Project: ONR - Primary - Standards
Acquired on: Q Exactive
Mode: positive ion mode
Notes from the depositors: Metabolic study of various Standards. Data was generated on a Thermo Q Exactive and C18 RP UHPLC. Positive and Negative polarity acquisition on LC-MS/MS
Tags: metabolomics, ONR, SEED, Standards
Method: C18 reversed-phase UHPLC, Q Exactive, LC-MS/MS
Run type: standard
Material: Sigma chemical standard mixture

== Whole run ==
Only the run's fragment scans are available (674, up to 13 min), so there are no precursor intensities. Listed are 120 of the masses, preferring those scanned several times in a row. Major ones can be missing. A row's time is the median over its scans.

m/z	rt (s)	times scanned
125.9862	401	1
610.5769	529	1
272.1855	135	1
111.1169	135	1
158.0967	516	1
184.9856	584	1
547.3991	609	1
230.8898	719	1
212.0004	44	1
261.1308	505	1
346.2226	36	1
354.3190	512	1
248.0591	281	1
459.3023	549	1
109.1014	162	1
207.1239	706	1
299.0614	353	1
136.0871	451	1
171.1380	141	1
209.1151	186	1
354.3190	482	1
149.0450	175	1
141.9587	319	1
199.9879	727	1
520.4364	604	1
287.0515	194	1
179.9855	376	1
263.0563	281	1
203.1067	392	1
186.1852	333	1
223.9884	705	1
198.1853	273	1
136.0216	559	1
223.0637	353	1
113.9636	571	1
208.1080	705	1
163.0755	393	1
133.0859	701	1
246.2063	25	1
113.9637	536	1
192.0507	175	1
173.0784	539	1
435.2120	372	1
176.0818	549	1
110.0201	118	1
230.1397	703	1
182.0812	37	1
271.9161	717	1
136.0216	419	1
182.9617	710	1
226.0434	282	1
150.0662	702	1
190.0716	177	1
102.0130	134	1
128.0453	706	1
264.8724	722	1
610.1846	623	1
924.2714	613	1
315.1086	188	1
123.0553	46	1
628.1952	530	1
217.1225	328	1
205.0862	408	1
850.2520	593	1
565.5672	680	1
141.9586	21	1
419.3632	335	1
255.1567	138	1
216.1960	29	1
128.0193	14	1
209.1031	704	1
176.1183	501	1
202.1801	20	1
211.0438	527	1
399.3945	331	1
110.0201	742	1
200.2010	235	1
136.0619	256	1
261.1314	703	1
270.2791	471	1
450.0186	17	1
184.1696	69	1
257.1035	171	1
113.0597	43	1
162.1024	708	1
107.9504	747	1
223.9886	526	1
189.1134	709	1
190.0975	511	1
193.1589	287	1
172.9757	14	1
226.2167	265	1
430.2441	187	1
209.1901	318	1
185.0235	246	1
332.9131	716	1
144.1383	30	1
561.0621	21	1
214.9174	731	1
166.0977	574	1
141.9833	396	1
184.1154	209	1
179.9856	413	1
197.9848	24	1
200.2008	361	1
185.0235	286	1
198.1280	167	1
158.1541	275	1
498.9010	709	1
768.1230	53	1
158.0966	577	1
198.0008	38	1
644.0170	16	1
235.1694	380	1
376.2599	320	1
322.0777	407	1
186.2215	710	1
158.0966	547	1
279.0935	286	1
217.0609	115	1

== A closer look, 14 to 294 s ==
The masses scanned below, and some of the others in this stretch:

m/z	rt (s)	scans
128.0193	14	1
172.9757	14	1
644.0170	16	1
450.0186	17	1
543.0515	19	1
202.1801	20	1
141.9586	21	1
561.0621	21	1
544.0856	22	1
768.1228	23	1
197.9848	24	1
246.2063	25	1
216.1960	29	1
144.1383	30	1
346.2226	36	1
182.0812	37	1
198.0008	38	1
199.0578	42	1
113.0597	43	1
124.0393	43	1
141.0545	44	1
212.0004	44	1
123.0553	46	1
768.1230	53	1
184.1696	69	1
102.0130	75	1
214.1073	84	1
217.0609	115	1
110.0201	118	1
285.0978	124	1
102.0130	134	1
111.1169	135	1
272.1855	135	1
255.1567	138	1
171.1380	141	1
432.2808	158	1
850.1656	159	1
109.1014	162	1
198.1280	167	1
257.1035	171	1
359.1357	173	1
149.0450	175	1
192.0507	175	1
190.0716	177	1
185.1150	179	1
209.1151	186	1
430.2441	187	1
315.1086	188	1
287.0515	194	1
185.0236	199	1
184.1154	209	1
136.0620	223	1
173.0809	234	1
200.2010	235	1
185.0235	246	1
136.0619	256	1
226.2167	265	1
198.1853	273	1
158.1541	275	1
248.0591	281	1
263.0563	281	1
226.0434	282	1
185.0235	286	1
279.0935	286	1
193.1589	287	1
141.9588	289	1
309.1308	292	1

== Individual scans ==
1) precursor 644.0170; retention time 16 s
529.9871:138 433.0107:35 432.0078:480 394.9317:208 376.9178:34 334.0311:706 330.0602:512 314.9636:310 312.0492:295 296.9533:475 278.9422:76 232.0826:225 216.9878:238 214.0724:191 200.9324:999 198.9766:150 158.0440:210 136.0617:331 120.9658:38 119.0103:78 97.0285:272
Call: Likely formula C15H22N5O16P3 ([M+Na]+, ion C15H22N5NaO16P3+). Class: Purine nucleotides.
Peaks: 97.0285 C5H5O2+; 119.0103 C5H4NaO2+; 136.0617 C5H6N5+; 198.9766 C5H5NaO5P+; 296.9533 C5H8NaO9P2+; 529.9871 C12H15N5O13P3+

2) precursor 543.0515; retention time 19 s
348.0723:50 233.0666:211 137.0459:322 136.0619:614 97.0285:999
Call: Unknown.

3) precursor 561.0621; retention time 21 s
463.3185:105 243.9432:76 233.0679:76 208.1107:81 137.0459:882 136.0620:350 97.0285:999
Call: Likely formula C15H22N4O15P2 ([M+H]+, ion C15H23N4O15P2+).
Structure candidates for C15H22N4O15P2 [M+H]+, most likely first: O=c1[nH]cnc2c1ncn2C1OC(COP(=O)(O)OP(=O)(O)OCC2OC(O)C(O)C2O)C(O)C1O, p=21%; O=CC(O)C(O)C(O)COP(=O)(O)OP(=O)(O)OCC1OC(n2cnc3c(=O)[nH]cnc32)C(O)C1O (in silico), p=5%; O=CC(OP(=O)(OCC1OC(n2cnc3c(=O)[nH]cnc32)C(O)C1O)OP(=O)(O)O)C(O)C(O)CO, p=4%; none of these, p=70%
Peaks: 97.0285 C5H5O2+; 137.0459 C5H5N4O+; 208.1107 C8H19NO3P+

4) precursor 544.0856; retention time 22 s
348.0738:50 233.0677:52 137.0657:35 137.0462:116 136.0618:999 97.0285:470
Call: Tentative composition C15H24N5O13P2+. Class: Purine nucleotides.
Structure candidates for C15H23N5O13P2 [M+H]+, most likely first: Nc1ncnc2c1ncn2C1OC(COP(=O)(O)OP(=O)(O)OCC2OCC(O)C2O)C(O)C1O, p=17%; none of these, p=83%
Peaks: 97.0285 C5H5O2+; 136.0618 C5H6N5+; 137.0462 C5H5N4O+

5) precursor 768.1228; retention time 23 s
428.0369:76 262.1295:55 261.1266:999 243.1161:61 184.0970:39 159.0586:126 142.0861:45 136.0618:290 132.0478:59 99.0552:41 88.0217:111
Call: Likely formula C21H36N7O16P3S ([M+H]+, ion C21H37N7O16P3S+).
Peaks: 88.0217 C3H6NS+; 99.0552 C4H7N2O+; 132.0478 C5H10NOS+; 136.0618 C5H6N5+; 159.0586 C6H11N2OS+

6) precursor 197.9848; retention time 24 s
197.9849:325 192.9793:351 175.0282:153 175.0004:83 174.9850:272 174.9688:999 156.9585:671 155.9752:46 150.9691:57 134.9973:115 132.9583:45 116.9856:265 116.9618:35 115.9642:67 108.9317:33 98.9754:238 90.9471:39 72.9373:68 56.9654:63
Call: Reads as inorganic or metal-containing ion.

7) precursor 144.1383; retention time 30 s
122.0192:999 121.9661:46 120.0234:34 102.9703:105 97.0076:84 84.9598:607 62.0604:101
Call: Likely formula C8H17NO ([M+H]+, ion C8H18NO+). Some main peaks are unassigned, so the spectrum may be mixed.

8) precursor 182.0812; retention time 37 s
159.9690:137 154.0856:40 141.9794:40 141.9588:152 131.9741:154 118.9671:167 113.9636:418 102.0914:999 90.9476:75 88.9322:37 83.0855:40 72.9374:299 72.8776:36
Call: Tentative composition C9H12NO3+. Some main peaks are unassigned, so the spectrum may be mixed.

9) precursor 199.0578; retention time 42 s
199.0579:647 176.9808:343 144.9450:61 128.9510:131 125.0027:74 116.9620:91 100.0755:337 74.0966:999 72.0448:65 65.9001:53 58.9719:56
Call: No annotation.

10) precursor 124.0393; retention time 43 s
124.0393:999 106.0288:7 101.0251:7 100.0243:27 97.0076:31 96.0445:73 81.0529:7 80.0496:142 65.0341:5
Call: [M+H]+ of C6H5NO2, probably nicotinic acid, O=C(O)c1cccnc1. Class: Pyridines and derivatives.
Structure candidates for C6H5NO2 [M+H]+, most likely first: nicotinic acid, O=C(O)c1cccnc1, p=74%; Isonicotinic acid, O=C(O)c1ccncc1, p=10%; none of these, p=16%
Peaks: 80.0496 C5H6N+ loss of CO2; 96.0445 C5H6NO+ loss of CO; 106.0288 C6H4NO+ loss of H2O; 124.0393 C6H6NO2+ precursor

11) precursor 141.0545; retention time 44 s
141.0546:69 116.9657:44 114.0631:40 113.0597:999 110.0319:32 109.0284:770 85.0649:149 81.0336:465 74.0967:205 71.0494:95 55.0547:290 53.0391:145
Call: Likely formula C7H8O3 ([M+H]+, ion C7H9O3+).
Peaks: 53.0391 C4H5+ loss of C3H4O3; 55.0547 C4H7+ loss of C3H2O3; 71.0494 C4H7O+ loss of C3H2O2; 81.0336 C5H5O+ loss of C2H4O2; 85.0649 C5H9O+ loss of C2O2; 109.0284 C6H5O2+ loss of CH4O; 113.0597 C6H9O2+ loss of CO; 141.0546 C7H9O3+ precursor

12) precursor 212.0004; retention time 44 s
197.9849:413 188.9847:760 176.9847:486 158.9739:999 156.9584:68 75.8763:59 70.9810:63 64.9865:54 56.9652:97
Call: Reads as inorganic or metal-containing ion.

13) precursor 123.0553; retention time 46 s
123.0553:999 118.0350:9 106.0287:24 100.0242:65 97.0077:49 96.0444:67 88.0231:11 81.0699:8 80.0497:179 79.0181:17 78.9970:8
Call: [M+H]+ of C6H6N2O, probably Nicotinamide, NC(=O)c1cccnc1. Class: Pyridines and derivatives.
Structure candidates for C6H6N2O [M+H]+, most likely first: Nicotinamide, NC(=O)c1cccnc1, p=83%; Isonicotinamide, NC(=O)c1ccncc1, p=5%; none of these, p=12%
Peaks: 79.0181 C5H3O+ loss of CH4N2; 80.0497 C5H6N+ loss of HNCO; 96.0444 C5H6NO+ loss of HCN; 106.0287 C6H4NO+ loss of NH3; 123.0553 C6H7N2O+ precursor

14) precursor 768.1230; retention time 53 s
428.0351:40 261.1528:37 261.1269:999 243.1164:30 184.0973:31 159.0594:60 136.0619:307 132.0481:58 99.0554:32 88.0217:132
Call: Likely formula C21H36N7O16P3S ([M+H]+, ion C21H37N7O16P3S+). Class: Purine nucleotides.
Peaks: 88.0217 C3H6NS+; 132.0481 C5H10NOS+; 136.0619 C5H6N5+; 159.0594 C6H11N2OS+

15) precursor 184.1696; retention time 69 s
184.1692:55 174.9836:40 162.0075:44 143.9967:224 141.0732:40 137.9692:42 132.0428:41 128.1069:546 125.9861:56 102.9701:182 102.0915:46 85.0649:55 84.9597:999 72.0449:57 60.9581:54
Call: Tentative composition C11H22NO+. Some main peaks are unassigned, so the spectrum may be mixed.

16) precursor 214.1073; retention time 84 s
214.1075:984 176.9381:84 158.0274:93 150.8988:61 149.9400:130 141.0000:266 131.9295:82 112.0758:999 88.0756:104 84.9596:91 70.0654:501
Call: Tentative composition C10H16NO4+.
Peaks: 70.0654 C4H8N+; 88.0756 C4H10NO+; 112.0758 C6H10NO+; 214.1075 C10H16NO4+ precursor

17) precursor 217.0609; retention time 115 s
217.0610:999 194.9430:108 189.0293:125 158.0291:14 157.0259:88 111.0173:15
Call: Tentative composition C11H9N2O3+.

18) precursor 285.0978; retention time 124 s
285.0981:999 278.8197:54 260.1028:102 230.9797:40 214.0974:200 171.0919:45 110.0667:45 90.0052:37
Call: Tentative composition C14H13N4O3+. This scan alone may not settle the call.
Peaks: 171.0919 C11H11N2+; 214.0974 C12H12N3O+ loss of C2HNO2; 285.0981 C14H13N4O3+ precursor

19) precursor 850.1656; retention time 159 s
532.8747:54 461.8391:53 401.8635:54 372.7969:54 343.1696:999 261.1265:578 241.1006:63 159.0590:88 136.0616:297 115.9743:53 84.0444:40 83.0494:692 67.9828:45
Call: Likely formula C26H42N7O17P3S ([M+H]+, ion C26H43N7O17P3S+). Class: Fatty Acyls.
Peaks: 83.0494 C5H7O+; 84.0444 C4H6NO+; 136.0616 C5H6N5+; 159.0590 C6H11N2OS+; 532.8747 C12H8O16P3S+

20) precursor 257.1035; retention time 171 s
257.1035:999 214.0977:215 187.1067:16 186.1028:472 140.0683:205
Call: [M+H]+ of C13H12N4O2, probably Lumiflavin, Cc1cc2nc3c(O)nc(=O)nc-3n(C)c2cc1C.
Structure candidates for C13H12N4O2 [M+H]+, most likely first: Lumiflavin, Cc1cc2nc3c(O)nc(=O)nc-3n(C)c2cc1C, p=81%; none of these, p=19%
Peaks: 140.0683 C5H8N4O+•; 186.1028 C11H12N3+ loss of C2HNO2; 214.0977 C12H12N3O+ loss of HNCO; 257.1035 C13H13N4O2+ precursor

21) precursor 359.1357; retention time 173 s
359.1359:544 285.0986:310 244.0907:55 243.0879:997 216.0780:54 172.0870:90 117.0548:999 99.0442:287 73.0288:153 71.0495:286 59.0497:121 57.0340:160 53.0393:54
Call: [M+H]+ of C17H18N4O5; a weak lead is CC(=O)C(O)C(O)Cn1c2nc(=O)[nH]c(=O)c-2nc2cc(C)c(C)cc21 or something close to it.
Structure candidates, most likely first: CC(=O)C(O)C(O)Cn1c2nc(=O)[nH]c(=O)c-2nc2cc(C)c(C)cc21 as [M+H]+, p=17%; Cc1cc2nc3c(=O)[nH]c(=O)nc-3n(CC3OCC(O)C3O)c2cc1C as [M+H]+, p=15%; Riboflavin, Cc1cc2nc3c(=O)[nH]c(=O)nc-3n(CC(O)C(O)C(O)CO)c2cc1C as [M+H-H2O]+, p=5%; Cc1cc2nc3c(=O)[nH]c(=O)nc-3n(CC(O)C3COCO3)c2cc1C as [M+H]+, p=4%; none of these, p=59%
Peaks: 53.0393 C4H5+; 57.0340 C3H5O+; 59.0497 C3H7O+; 71.0495 C4H7O+; 73.0288 C3H5O2+; 99.0442 C5H7O2+; 117.0548 C5H9O3+; 172.0870 C10H10N3+; 243.0879 C12H11N4O2+; 285.0986 C14H13N4O3+ loss of C3H6O2; 359.1359 C17H19N4O5+ precursor

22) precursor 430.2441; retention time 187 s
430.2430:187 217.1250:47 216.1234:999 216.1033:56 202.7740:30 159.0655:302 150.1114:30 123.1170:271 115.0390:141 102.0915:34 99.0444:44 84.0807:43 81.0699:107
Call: [M+H]+ of C21H35NO8, probably COC(=O)CCC(=O)OCCN1C(C)(C)CC(OC(=O)CCC(=O)OC)CC1(C)C. Class: Carboxylic acids and derivatives.
Structure candidates for C21H35NO8 [M+H]+, most likely first: COC(=O)CCC(=O)OCCN1C(C)(C)CC(OC(=O)CCC(=O)OC)CC1(C)C, p=77%; none of these, p=23%
Peaks: 81.0699 C6H9+; 84.0807 C5H10N+ tetrahydropyridinium (piperidine type); 99.0444 C5H7O2+; 115.0390 C5H7O3+ (*C(=O)CCC(=O)OC); 123.1170 C9H15+; 159.0655 C7H11O4+ (*CCOC(=O)CCC(=O)OC); 216.1234 C10H18NO4+; 430.2430 C21H36NO8+ precursor

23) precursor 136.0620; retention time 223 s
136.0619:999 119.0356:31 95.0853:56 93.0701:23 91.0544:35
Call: Tentative composition C5H6N5+.

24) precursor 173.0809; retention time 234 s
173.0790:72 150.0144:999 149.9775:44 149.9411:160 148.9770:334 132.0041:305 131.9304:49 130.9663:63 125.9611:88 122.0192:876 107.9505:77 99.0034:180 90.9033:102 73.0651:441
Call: Tentative composition C8H13O4+. This spectrum alone may not be enough to confirm it. Some main peaks are unassigned, so the spectrum may be mixed.

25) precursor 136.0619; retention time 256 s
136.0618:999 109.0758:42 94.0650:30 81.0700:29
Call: Tentative composition C5H6N5+.

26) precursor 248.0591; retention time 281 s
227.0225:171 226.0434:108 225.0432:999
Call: Reads as siloxane background ion.

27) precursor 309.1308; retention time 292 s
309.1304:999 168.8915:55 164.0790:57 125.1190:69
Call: Tentative composition C14H22NaO6+. This ion alone may not settle the call.

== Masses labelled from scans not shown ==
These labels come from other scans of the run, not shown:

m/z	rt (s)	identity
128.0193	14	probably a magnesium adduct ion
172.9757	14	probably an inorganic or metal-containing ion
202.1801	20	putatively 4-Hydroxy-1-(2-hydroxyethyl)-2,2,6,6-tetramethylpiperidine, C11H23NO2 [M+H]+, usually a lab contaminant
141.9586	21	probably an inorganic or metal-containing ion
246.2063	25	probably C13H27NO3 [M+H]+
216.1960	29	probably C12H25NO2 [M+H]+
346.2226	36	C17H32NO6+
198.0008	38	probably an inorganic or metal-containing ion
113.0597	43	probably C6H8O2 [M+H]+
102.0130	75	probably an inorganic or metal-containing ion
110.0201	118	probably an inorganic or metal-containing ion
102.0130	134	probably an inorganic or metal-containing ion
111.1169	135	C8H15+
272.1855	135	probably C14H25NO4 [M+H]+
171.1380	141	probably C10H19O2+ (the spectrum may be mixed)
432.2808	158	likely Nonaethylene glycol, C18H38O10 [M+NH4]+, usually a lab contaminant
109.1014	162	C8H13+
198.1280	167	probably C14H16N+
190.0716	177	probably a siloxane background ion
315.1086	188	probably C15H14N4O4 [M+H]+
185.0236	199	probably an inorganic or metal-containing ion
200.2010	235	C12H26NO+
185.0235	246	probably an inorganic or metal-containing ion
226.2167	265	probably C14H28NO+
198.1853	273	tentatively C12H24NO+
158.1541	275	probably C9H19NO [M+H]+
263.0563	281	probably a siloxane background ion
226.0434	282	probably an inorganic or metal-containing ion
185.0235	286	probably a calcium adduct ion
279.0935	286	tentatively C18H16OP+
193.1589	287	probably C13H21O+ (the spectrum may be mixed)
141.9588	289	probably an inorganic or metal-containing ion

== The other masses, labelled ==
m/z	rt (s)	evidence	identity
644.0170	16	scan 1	probably C15H22N5O16P3 [M+Na]+
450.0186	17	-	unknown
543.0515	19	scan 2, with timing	probably [M+H-H2O]+ of the molecule that gives 561.0621 (C15H22N4O15P2)
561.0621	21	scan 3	probably C15H22N4O15P2 [M+H]+
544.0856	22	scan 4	tentatively C15H24N5O13P2+
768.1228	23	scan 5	probably C21H36N7O16P3S [M+H]+
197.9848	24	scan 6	probably an inorganic or metal-containing ion
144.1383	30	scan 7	probably C8H17NO [M+H]+ (the spectrum may be mixed)
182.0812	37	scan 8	tentatively C9H12NO3+ (the spectrum may be mixed)
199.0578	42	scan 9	unknown
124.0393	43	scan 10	likely nicotinic acid, C6H5NO2 [M+H]+
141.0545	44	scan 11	probably C7H8O3 [M+H]+
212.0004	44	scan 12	probably an inorganic or metal-containing ion
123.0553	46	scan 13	likely Nicotinamide, C6H6N2O [M+H]+
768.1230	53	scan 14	probably C21H36N7O16P3S [M+H]+
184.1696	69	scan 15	tentatively C11H22NO+ (the spectrum may be mixed)
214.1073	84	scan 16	tentatively C10H16NO4+
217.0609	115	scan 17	tentatively C11H9N2O3+
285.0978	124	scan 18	tentatively C14H13N4O3+
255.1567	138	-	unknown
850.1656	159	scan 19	probably C26H42N7O17P3S [M+H]+
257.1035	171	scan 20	likely Lumiflavin, C13H12N4O2 [M+H]+
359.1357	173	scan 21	tentatively CC(=O)C(O)C(O)Cn1c2nc(=O)[nH]c(=O)c-2nc2cc(C)c(C)cc21 or an isomer, C17H18N4O5 [M+H]+
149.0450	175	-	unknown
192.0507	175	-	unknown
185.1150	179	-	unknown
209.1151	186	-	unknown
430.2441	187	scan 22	likely COC(=O)CCC(=O)OCCN1C(C)(C)CC(OC(=O)CCC(=O)OC)CC1(C)C, C21H35NO8 [M+H]+, usually a lab contaminant
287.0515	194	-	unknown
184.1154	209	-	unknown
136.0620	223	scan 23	tentatively C5H6N5+
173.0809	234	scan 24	tentatively C8H13O4+ (the spectrum may be mixed)
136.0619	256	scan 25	tentatively C5H6N5+
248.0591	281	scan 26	probably a siloxane background ion
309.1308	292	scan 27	tentatively C14H22NaO6+

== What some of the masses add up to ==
- At 21 s, 2 masses probably come from one molecule, C15H22N4O15P2: 561.0621 [M+H]+ and 543.0515 [M+H-H2O]+.